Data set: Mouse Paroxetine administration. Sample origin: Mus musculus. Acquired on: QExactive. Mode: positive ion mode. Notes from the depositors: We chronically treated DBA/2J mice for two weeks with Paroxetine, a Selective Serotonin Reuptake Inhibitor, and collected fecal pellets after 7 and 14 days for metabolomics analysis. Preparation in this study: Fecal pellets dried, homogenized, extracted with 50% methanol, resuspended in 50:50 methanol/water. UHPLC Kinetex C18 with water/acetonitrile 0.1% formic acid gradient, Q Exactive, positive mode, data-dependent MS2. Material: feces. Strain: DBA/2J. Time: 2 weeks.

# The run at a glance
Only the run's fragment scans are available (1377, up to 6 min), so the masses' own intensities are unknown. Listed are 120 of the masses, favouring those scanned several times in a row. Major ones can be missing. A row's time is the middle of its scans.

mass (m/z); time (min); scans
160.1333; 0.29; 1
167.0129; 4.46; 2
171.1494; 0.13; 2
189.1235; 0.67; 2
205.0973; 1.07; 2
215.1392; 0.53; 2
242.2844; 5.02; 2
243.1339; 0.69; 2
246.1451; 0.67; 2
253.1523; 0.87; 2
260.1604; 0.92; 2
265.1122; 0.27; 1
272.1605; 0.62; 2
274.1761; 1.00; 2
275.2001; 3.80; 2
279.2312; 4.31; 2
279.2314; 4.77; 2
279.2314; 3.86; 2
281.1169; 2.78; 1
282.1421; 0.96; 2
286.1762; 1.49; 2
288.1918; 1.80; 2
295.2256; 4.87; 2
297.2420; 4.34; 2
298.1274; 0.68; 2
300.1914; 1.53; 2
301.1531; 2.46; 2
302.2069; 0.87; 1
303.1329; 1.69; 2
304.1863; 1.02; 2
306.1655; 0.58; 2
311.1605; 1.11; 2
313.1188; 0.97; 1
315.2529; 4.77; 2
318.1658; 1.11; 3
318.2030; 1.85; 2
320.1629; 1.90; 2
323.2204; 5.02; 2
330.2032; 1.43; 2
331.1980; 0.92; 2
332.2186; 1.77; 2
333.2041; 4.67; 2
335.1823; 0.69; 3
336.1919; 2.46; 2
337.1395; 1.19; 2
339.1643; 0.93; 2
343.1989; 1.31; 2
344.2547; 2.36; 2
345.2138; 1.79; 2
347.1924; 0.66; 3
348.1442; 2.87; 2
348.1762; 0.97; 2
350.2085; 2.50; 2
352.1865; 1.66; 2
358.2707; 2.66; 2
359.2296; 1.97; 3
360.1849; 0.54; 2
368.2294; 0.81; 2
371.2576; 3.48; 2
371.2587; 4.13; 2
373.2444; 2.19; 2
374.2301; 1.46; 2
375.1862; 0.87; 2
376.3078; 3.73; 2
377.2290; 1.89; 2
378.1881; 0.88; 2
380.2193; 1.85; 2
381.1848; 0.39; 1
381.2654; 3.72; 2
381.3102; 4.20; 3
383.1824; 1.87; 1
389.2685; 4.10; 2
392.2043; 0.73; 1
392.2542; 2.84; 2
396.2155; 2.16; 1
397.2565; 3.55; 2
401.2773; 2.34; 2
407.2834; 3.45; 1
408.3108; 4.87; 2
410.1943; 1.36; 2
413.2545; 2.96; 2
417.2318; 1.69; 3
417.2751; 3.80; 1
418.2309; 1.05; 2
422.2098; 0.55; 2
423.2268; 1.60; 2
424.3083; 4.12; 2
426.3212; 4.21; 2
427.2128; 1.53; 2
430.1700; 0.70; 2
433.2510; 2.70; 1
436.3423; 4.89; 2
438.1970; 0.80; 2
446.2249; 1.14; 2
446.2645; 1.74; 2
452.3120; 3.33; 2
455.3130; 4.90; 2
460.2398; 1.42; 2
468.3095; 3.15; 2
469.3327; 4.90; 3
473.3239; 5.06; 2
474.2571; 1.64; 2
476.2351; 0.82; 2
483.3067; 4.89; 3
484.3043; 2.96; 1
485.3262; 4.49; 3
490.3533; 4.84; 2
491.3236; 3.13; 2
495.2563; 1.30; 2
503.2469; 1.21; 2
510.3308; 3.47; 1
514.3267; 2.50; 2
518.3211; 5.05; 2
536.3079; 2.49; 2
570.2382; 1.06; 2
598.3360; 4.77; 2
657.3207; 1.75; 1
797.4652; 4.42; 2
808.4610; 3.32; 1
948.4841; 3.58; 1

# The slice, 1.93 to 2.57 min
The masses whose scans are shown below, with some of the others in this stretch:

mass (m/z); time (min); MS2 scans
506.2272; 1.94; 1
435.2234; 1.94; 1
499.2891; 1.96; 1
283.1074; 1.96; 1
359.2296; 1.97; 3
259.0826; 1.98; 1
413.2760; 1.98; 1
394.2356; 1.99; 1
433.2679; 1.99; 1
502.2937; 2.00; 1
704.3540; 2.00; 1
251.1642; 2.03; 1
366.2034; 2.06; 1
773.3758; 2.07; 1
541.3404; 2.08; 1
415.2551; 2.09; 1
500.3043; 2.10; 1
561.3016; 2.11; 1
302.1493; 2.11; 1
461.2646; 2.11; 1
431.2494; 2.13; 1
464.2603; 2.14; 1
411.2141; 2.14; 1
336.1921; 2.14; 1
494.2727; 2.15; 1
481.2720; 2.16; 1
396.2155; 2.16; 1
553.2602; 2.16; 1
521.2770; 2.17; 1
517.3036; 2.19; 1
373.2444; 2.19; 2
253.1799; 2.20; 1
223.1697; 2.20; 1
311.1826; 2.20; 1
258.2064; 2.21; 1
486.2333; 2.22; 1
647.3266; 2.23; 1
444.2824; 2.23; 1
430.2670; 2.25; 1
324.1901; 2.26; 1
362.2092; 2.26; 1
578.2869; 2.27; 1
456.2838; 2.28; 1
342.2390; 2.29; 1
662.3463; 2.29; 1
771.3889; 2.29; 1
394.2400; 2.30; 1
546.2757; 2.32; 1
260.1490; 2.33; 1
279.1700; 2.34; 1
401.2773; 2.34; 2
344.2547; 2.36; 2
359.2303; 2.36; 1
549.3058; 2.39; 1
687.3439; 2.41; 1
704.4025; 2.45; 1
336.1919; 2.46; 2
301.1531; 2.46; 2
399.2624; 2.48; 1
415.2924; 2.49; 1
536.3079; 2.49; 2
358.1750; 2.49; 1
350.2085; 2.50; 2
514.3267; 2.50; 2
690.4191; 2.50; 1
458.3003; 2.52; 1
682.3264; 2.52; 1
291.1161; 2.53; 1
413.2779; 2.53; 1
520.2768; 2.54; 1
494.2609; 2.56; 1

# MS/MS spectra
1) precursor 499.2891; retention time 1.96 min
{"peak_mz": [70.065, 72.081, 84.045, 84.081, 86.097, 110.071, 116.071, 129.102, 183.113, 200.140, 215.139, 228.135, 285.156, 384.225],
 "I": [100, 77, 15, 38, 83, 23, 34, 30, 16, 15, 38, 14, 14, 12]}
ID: Likely formula C22H38N6O7 ([M+H]+, ion C22H39N6O7+).
Peak formulas, by exact mass:
  384.225: C17H30N5O5+
  285.156: C12H21N4O4+
  228.135: C10H18N3O3+
  215.139: C10H19N2O3+
  200.140: C9H18N3O2+
  183.113: C9H15N2O2+
  116.071: C5H10NO2+
  110.071: C5H8N3+
  86.097: C5H12N+
  84.081: C5H10N+
  84.045: C4H6NO+
  72.081: C4H10N+
  70.065: C4H8N+
Chance of each structure for C22H38N6O7 [M+H]+:
  CC(C)C(NC(=O)C(N)CCC(N)=O)C(=O)NCC(=O)NC(C(=O)N1CCCC1C(=O)O)C(C)C (in silico): 0.11
  other: 0.89

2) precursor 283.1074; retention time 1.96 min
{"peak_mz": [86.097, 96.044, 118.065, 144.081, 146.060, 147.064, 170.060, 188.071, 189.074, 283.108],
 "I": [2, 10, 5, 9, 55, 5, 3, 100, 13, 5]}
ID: Composition C16H15N2O3+; not identified further. This scan alone may not settle the call.
Peak formulas, by exact mass:
  283.108: C16H15N2O3+ precursor
  188.071: C11H10NO2+ (loss of C5H5NO)
  146.060: C9H8NO+
  144.081: C10H10N+
  118.065: C8H8N+
  96.044: C5H6NO+
Chance of each structure for C16H15N2O3 [M]+:
  O=C(O)C(Cc1c[nH]c2ccccc12)[n+]1cccc(O)c1 (in silico): 0.18
  other: 0.82

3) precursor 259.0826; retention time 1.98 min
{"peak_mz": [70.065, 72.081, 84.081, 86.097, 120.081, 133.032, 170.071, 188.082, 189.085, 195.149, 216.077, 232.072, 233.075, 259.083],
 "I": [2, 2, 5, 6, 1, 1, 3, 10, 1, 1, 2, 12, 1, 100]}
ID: Likely formula C12H10N4O3 ([M+H]+, ion C12H11N4O3+). Class: Pteridines and derivatives.
Peak formulas, by exact mass:
  259.083: C12H11N4O3+ precursor
  232.072: C11H10N3O3+ (loss of HCN)
  216.077: C11H10N3O2+ (loss of HNCO)
  188.082: C10H10N3O+ (loss of C2HNO2)
  170.071: C10H8N3+ (loss of C2H3NO3)
Chance of each structure for C12H10N4O3 [M+H]+:
  11-hydroxylumichrome, Cc1cc2nc3[nH]c(=O)[nH]c(=O)c3nc2cc1CO: 0.17
  8-methoxy-7-methyl-1H-benzo[g]pteridine-2,4-dione, COc1cc2nc3[nH]c(=O)[nH]c(=O)c3nc2cc1C: 0.04
  8-(hydroxymethyl)-7-methyl-1H-benzo[g]pteridine-2,4-dione, Cc1cc2nc3c(=O)[nH]c(=O)nc-3[nH]c2cc1CO (in silico): 0.03
  other: 0.76

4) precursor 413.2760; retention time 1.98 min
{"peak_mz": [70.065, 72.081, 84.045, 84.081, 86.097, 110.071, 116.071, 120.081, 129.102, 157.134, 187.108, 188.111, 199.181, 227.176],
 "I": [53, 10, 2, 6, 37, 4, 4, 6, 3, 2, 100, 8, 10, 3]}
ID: Tentatively CCC(C)C(NC(=O)C(N)CC(C)C)C(=O)N1CCCC1C(=O)NC(C)C(=O)O or a related isomer (C20H36N4O5, [M+H]+). Class: Polypeptides.
Peak formulas, by exact mass:
  199.181: C11H23N2O+
  187.108: C8H15N2O3+
  110.071: C5H8N3+
  86.097: C5H12N+
  84.081: C5H10N+
  72.081: C4H10N+
  70.065: C4H8N+
Chance of each structure for C20H36N4O5 [M+H]+:
  CCC(C)C(NC(=O)C(N)CC(C)C)C(=O)N1CCCC1C(=O)NC(C)C(=O)O: 0.18
  CCC(C)C(N)C(=O)NC(C(=O)N1CCCC1C(=O)NC(C)C(=O)O)C(C)CC (in silico): 0.06
  other: 0.76

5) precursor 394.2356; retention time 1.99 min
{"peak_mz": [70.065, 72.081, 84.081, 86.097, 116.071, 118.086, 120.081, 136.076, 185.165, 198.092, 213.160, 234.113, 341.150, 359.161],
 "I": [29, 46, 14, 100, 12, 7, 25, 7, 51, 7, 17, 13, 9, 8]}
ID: Likely formula C20H31N3O5 ([M+H]+, ion C20H32N3O5+). Class: Polypeptides.
Peak formulas, by exact mass:
  234.113: C13H16NO3+
  213.160: C11H21N2O2+
  198.092: C13H12NO+
  185.165: C10H21N2O+
  136.076: C8H10NO+
  118.086: C5H12NO2+
  116.071: C5H10NO2+
  86.097: C5H12N+
  84.081: C5H10N+
  72.081: C4H10N+
  70.065: C4H8N+
Chance of each structure for C20H31N3O5 [M+H]+:
  Ile-Val-Tyr, CCC(C)C(N)C(=O)NC(C(=O)NC(Cc1ccc(O)cc1)C(=O)O)C(C)C: 0.06
  Val-Ile-Tyr, CCC(C)C(NC(=O)C(N)C(C)C)C(=O)NC(Cc1ccc(O)cc1)C(=O)O: 0.05
  other: 0.89

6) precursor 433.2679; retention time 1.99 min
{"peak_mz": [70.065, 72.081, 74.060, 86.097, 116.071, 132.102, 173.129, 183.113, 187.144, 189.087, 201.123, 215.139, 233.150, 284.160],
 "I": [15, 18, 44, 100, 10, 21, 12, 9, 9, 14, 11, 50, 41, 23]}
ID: Likely formula C19H36N4O7 ([M+H]+, ion C19H37N4O7+).
Peak formulas, by exact mass:
  284.160: C13H22N3O4+
  233.150: C10H21N2O4+
  215.139: C10H19N2O3+
  201.123: C9H17N2O3+
  189.087: C7H13N2O4+
  187.144: C9H19N2O2+
  183.113: C9H15N2O2+
  173.129: C8H17N2O2+
  132.102: C6H14NO2+
  116.071: C5H10NO2+
  86.097: C5H12N+
  74.060: C3H8NO+
  72.081: C4H10N+
  70.065: C4H8N+

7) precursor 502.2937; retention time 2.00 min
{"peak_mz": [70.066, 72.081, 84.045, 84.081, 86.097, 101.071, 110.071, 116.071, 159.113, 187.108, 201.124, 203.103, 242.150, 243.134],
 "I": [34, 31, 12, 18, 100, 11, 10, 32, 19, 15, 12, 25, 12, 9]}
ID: Fragments with one fitting formula: 116.071 C5H10NO2+, 101.071 C4H9N2O+, 86.097 C5H12N+, 84.081 C5H10N+, 84.045 C4H6NO+, 72.081 C4H10N+, 70.066 C4H8N+. No confident formula. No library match.

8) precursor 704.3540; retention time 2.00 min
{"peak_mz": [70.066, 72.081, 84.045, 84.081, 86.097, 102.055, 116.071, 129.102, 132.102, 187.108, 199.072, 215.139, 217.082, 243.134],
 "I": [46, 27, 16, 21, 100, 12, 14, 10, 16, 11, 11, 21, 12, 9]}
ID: Fragments with one fitting formula: 116.071 C5H10NO2+, 102.055 C4H8NO2+, 86.097 C5H12N+, 84.081 C5H10N+, 84.045 C4H6NO+, 72.081 C4H10N+, 70.066 C4H8N+. No confident formula. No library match.

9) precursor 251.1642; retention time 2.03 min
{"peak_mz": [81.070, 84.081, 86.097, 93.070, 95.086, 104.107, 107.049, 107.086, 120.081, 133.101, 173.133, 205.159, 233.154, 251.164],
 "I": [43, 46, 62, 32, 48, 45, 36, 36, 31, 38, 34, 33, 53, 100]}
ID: Mass differences fit H2O to 233.154, CH2O2 to 205.159. Fragments with one fitting formula: 173.133 C13H17+, 133.101 C10H13+, 107.086 C8H11+, 104.107 C5H14NO+, 95.086 C7H11+, 93.070 C7H9+, 86.097 C5H12N+, 84.081 C5H10N+, 81.070 C6H9+. No confident formula. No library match.

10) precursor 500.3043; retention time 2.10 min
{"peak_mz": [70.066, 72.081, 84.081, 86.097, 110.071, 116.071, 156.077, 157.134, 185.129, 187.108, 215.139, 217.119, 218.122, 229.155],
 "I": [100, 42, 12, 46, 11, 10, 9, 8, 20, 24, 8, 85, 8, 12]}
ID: Best ion formula, uncertain: C23H42N5O7+.
Peak formulas, by exact mass:
  229.155: C11H21N2O3+
  217.119: C9H17N2O4+
  215.139: C10H19N2O3+
  187.108: C8H15N2O3+
  185.129: C9H17N2O2+
  157.134: C8H17N2O+
  156.077: C6H10N3O2+
  116.071: C5H10NO2+
  110.071: C5H8N3+
  86.097: C5H12N+
  84.081: C5H10N+
  72.081: C4H10N+
  70.066: C4H8N+

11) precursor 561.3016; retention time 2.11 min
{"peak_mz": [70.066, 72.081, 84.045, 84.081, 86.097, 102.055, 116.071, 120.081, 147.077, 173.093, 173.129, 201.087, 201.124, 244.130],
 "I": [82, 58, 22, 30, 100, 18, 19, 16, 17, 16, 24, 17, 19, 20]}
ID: Fragments with one fitting formula: 147.077 C5H11N2O3+, 116.071 C5H10NO2+, 102.055 C4H8NO2+, 86.097 C5H12N+, 84.081 C5H10N+, 84.045 C4H6NO+, 72.081 C4H10N+, 70.066 C4H8N+. Ranked ion formulas (unconfirmed): C26H45N2O11+, score 0.25. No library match.

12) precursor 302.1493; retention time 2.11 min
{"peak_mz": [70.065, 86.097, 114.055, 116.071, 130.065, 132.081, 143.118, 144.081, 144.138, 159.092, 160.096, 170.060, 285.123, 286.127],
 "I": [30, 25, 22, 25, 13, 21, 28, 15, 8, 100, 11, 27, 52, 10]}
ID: [M+H]+ of C16H19N3O3; probably trp-pro, NC(Cc1c[nH]c2ccccc12)C(=O)N1CCCC1C(=O)O or a near isomer. Class: Carboxylic acids and derivatives.
Peak formulas, by exact mass:
  285.123: C16H17N2O3+ (loss of NH3)
  170.060: C11H8NO+
  159.092: C10H11N2+
  144.081: C10H10N+
  143.118: C7H15N2O+
  132.081: C9H10N+
  130.065: C9H8N+
  116.071: C5H10NO2+
  114.055: C5H8NO2+
  86.097: C5H12N+
  70.065: C4H8N+

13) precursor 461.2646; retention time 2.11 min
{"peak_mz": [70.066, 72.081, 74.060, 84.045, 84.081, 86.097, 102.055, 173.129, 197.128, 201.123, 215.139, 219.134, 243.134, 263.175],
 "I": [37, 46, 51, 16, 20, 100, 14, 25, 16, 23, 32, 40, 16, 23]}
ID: Fragments with one fitting formula: 102.055 C4H8NO2+, 86.097 C5H12N+, 84.081 C5H10N+, 84.045 C4H6NO+, 74.060 C3H8NO+, 72.081 C4H10N+, 70.066 C4H8N+. Ranked ion formulas (unconfirmed): C25H37N2O6+, score 0.33. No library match.

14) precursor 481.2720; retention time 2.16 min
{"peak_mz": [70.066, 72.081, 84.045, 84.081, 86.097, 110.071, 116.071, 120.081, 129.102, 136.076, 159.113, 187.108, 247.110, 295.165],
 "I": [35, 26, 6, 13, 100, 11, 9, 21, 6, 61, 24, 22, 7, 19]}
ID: Fragments with one fitting formula: 116.071 C5H10NO2+, 86.097 C5H12N+, 84.081 C5H10N+, 84.045 C4H6NO+, 72.081 C4H10N+, 70.066 C4H8N+. Ranked ion formulas (unconfirmed): C25H41N2O5S+, score 0.10. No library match.

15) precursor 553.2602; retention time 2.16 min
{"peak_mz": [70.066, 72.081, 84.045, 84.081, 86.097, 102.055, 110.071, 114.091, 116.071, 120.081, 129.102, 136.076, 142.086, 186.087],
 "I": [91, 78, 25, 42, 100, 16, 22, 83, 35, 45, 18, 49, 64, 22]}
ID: Fragments with one fitting formula: 116.071 C5H10NO2+, 110.071 C5H8N3+, 102.055 C4H8NO2+, 86.097 C5H12N+, 84.081 C5H10N+, 84.045 C4H6NO+, 72.081 C4H10N+, 70.066 C4H8N+. No confident formula. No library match.

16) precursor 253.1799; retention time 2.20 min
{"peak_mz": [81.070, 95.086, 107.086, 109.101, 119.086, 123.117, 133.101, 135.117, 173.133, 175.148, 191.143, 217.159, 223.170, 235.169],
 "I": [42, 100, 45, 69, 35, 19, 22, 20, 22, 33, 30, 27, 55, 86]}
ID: Likely formula C15H24O3 ([M+H]+, ion C15H25O3+).
Peak formulas, by exact mass:
  235.169: C15H23O2+ (loss of H2O)
  223.170: C14H23O2+ (loss of CH2O)
  217.159: C15H21O+ (loss of 2 H2O)
  191.143: C13H19O+ (loss of C2H6O2)
  175.148: C13H19+ (loss of C2H6O3)
  173.133: C13H17+
  135.117: C10H15+
  133.101: C10H13+
  123.117: C9H15+
  119.086: C9H11+
  109.101: C8H13+
  107.086: C8H11+
  95.086: C7H11+
  81.070: C6H9+

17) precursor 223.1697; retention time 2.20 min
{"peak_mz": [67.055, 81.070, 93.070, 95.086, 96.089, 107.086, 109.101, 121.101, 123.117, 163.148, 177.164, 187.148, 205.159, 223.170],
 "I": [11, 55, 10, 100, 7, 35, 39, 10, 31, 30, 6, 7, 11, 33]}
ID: Composition C14H23O2+; not identified further.
Peak formulas, by exact mass:
  223.170: C14H23O2+ precursor
  205.159: C14H21O+ (loss of H2O)
  187.148: C14H19+ (loss of 2 H2O)
  177.164: C13H21+ (loss of CH2O2)
  163.148: C12H19+ (loss of C2H4O2)
  123.117: C9H15+
  121.101: C9H13+
  109.101: C8H13+
  107.086: C8H11+
  95.086: C7H11+
  93.070: C7H9+
  81.070: C6H9+
  67.055: C5H7+

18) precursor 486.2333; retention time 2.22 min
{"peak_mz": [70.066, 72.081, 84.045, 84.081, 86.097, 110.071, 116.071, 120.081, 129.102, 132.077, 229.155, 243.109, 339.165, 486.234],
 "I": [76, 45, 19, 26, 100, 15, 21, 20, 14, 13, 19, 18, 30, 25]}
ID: Fragments with one fitting formula: 116.071 C5H10NO2+, 86.097 C5H12N+, 84.081 C5H10N+, 84.045 C4H6NO+, 72.081 C4H10N+, 70.066 C4H8N+. No confident formula. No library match.

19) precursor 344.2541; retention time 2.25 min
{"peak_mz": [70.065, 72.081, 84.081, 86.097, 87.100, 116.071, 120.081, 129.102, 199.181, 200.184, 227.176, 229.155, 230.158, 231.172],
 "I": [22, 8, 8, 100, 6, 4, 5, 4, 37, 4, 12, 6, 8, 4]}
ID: Likely formula C17H33N3O4 ([M+H]+, ion C17H34N3O4+).
Peak formulas, by exact mass:
  229.155: C11H21N2O3+
  227.176: C12H23N2O2+
  199.181: C11H23N2O+
  116.071: C5H10NO2+
  86.097: C5H12N+
  84.081: C5H10N+
  72.081: C4H10N+
  70.065: C4H8N+

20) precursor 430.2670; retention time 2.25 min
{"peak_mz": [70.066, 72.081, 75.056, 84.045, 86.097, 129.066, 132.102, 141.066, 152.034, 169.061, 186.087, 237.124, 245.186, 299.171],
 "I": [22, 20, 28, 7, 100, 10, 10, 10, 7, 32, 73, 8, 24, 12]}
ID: Likely formula C19H35N5O6 ([M+H]+, ion C19H36N5O6+).
Peak formulas, by exact mass:
  299.171: C13H23N4O4+
  245.186: C12H25N2O3+
  237.124: C12H17N2O3+
  186.087: C7H12N3O3+
  169.061: C7H9N2O3+
  152.034: C7H6NO3+
  141.066: C6H9N2O2+
  132.102: C6H14NO2+
  129.066: C5H9N2O2+
  86.097: C5H12N+
  84.045: C4H6NO+
  75.056: C2H7N2O+
  72.081: C4H10N+
  70.066: C4H8N+

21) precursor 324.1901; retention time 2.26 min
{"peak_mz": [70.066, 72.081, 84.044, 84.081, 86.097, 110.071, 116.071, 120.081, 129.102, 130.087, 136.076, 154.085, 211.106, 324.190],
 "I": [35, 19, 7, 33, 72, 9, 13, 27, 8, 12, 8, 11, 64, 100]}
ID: Fragments with one fitting formula: 130.087 C6H12NO2+, 116.071 C5H10NO2+, 86.097 C5H12N+, 84.081 C5H10N+, 84.044 C4H6NO+, 72.081 C4H10N+, 70.066 C4H8N+. No confident formula. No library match.

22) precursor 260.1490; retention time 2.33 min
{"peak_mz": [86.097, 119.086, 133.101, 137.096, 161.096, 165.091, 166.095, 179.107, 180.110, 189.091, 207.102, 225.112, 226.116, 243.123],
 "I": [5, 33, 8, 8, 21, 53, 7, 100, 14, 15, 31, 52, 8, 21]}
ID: Composition C12H22NO5+; not identified further.
Peak formulas, by exact mass:
  243.123: C12H19O5+ (loss of NH3)
  225.112: C12H17O4+ (loss of H2O + NH3)
  207.102: C12H15O3+ (loss of 2 H2O + NH3)
  189.091: C12H13O2+
  179.107: C11H15O2+
  165.091: C10H13O2+
  161.096: C11H13O+
  137.096: C9H13O+
  133.101: C10H13+
  119.086: C9H11+

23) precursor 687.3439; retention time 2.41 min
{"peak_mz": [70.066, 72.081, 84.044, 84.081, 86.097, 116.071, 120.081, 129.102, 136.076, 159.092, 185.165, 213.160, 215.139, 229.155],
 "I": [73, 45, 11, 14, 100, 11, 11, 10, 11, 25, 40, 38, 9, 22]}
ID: Fragments with one fitting formula: 159.092 C10H11N2+, 116.071 C5H10NO2+, 86.097 C5H12N+, 84.081 C5H10N+, 84.044 C4H6NO+, 72.081 C4H10N+, 70.066 C4H8N+. No confident formula. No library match.

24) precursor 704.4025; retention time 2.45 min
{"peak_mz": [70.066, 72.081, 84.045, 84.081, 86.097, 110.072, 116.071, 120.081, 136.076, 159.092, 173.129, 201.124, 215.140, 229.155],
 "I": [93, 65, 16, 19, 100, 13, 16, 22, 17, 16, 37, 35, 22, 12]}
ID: Fragments with one fitting formula: 159.092 C10H11N2+, 116.071 C5H10NO2+, 86.097 C5H12N+, 84.081 C5H10N+, 84.045 C4H6NO+, 72.081 C4H10N+, 70.066 C4H8N+. No confident formula. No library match.

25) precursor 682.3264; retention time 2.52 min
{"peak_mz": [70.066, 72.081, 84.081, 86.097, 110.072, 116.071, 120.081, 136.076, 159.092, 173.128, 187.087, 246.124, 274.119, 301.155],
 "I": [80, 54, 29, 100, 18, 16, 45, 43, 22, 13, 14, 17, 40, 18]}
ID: Fragments with one fitting formula: 159.092 C10H11N2+, 136.076 C8H10NO+, 116.071 C5H10NO2+, 86.097 C5H12N+, 84.081 C5H10N+, 72.081 C4H10N+, 70.066 C4H8N+. No confident formula. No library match.

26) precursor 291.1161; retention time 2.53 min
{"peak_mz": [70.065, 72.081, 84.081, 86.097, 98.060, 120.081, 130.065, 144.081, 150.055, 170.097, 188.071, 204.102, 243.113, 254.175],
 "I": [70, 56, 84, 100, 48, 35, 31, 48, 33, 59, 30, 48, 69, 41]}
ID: Likely formula C15H18N2O2S ([M+H]+, ion C15H19N2O2S+).
Peak formulas, by exact mass:
  243.113: C14H15N2O2+ (loss of CH4S)
  204.102: C12H14NO2+ (loss of C3H5NS)
  188.071: C11H10NO2+
  170.097: C12H12N+
  150.055: C8H8NO2+
  144.081: C10H10N+
  130.065: C9H8N+
  98.060: C5H8NO+
  86.097: C5H12N+
  84.081: C5H10N+
  72.081: C4H10N+
  70.065: C4H8N+

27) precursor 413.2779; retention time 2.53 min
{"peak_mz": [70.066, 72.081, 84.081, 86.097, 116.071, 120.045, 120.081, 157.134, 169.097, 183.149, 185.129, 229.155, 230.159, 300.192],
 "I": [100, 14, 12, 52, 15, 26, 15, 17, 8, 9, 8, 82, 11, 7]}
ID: Likely formula C20H36N4O5 ([M+H]+, ion C20H37N4O5+). Class: Polypeptides.
Peak formulas, by exact mass:
  300.192: C14H26N3O4+
  229.155: C11H21N2O3+
  185.129: C9H17N2O2+
  183.149: C10H19N2O+
  169.097: C8H13N2O2+
  157.134: C8H17N2O+
  120.045: C7H6NO+
  116.071: C5H10NO2+
  86.097: C5H12N+
  84.081: C5H10N+
  72.081: C4H10N+
  70.066: C4H8N+

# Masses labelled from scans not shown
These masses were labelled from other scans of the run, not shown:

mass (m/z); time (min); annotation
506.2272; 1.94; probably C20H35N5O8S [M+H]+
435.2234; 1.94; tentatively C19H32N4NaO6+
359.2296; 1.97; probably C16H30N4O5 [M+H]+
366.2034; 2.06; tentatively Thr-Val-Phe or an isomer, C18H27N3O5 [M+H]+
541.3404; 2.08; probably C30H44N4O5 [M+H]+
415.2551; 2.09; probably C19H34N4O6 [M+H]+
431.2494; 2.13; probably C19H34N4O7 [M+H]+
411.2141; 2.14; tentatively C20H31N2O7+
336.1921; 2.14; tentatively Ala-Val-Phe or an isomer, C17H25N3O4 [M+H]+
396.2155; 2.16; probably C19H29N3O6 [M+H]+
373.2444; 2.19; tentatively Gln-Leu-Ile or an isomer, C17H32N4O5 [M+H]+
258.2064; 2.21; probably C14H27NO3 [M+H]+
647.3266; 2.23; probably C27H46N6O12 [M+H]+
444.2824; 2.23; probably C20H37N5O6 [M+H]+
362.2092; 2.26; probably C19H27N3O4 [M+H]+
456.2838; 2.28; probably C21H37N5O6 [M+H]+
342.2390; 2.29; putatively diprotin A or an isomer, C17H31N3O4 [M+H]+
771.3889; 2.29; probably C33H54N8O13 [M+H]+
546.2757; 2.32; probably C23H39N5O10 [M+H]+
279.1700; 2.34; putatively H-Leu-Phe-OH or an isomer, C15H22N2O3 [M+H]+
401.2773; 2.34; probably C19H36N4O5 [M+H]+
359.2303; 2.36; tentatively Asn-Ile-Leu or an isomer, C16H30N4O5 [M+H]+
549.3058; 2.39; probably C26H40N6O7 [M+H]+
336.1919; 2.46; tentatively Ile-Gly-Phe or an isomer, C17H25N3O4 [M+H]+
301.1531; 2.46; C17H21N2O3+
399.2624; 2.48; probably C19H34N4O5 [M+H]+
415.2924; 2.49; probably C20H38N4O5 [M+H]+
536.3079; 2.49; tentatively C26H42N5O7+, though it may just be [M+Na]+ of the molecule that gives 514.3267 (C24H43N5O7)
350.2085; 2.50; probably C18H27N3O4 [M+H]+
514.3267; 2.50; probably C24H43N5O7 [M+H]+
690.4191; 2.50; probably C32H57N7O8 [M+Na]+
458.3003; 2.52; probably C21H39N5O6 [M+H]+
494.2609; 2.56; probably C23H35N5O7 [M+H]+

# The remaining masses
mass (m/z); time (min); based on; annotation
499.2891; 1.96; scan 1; probably C22H38N6O7 [M+H]+
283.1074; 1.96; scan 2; probably C16H15N2O3+
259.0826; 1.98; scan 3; probably C12H10N4O3 [M+H]+
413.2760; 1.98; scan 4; tentatively CCC(C)C(NC(=O)C(N)CC(C)C)C(=O)N1CCCC1C(=O)NC(C)C(=O)O or an isomer, C20H36N4O5 [M+H]+
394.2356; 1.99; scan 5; probably C20H31N3O5 [M+H]+
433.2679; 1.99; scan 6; probably C19H36N4O7 [M+H]+
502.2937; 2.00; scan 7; not assigned
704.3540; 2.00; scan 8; not assigned
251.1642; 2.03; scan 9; not assigned
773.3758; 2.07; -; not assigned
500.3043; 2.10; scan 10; tentatively C23H42N5O7+
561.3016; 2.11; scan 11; not assigned
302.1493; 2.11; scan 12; likely trp-pro or an isomer, C16H19N3O3 [M+H]+
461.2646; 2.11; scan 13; not assigned
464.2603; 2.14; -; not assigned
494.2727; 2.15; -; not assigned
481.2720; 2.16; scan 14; not assigned
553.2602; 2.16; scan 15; not assigned
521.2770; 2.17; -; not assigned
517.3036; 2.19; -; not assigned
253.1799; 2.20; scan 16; probably C15H24O3 [M+H]+
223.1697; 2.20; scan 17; C14H23O2+
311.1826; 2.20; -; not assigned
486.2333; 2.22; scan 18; not assigned
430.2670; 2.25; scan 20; probably C19H35N5O6 [M+H]+
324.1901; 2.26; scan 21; not assigned
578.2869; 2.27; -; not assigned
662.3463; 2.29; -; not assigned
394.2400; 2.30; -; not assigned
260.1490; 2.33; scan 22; C12H22NO5+
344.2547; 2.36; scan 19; probably C17H33N3O4 [M+H]+
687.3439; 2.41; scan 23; not assigned
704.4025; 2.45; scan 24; not assigned
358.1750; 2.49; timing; probably [M+Na]+ of the molecule that gives 336.1919 (tentatively Ile-Gly-Phe or an isomer)
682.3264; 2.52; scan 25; not assigned
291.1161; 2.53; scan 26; probably C15H18N2O2S [M+H]+
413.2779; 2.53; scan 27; probably C20H36N4O5 [M+H]+
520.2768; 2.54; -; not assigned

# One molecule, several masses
- At 2.46 min, 2 masses probably come from one molecule, tentatively Ile-Gly-Phe or an isomer (C17H25N3O4): 336.1919 [M+H]+ and 358.1750 [M+Na]+.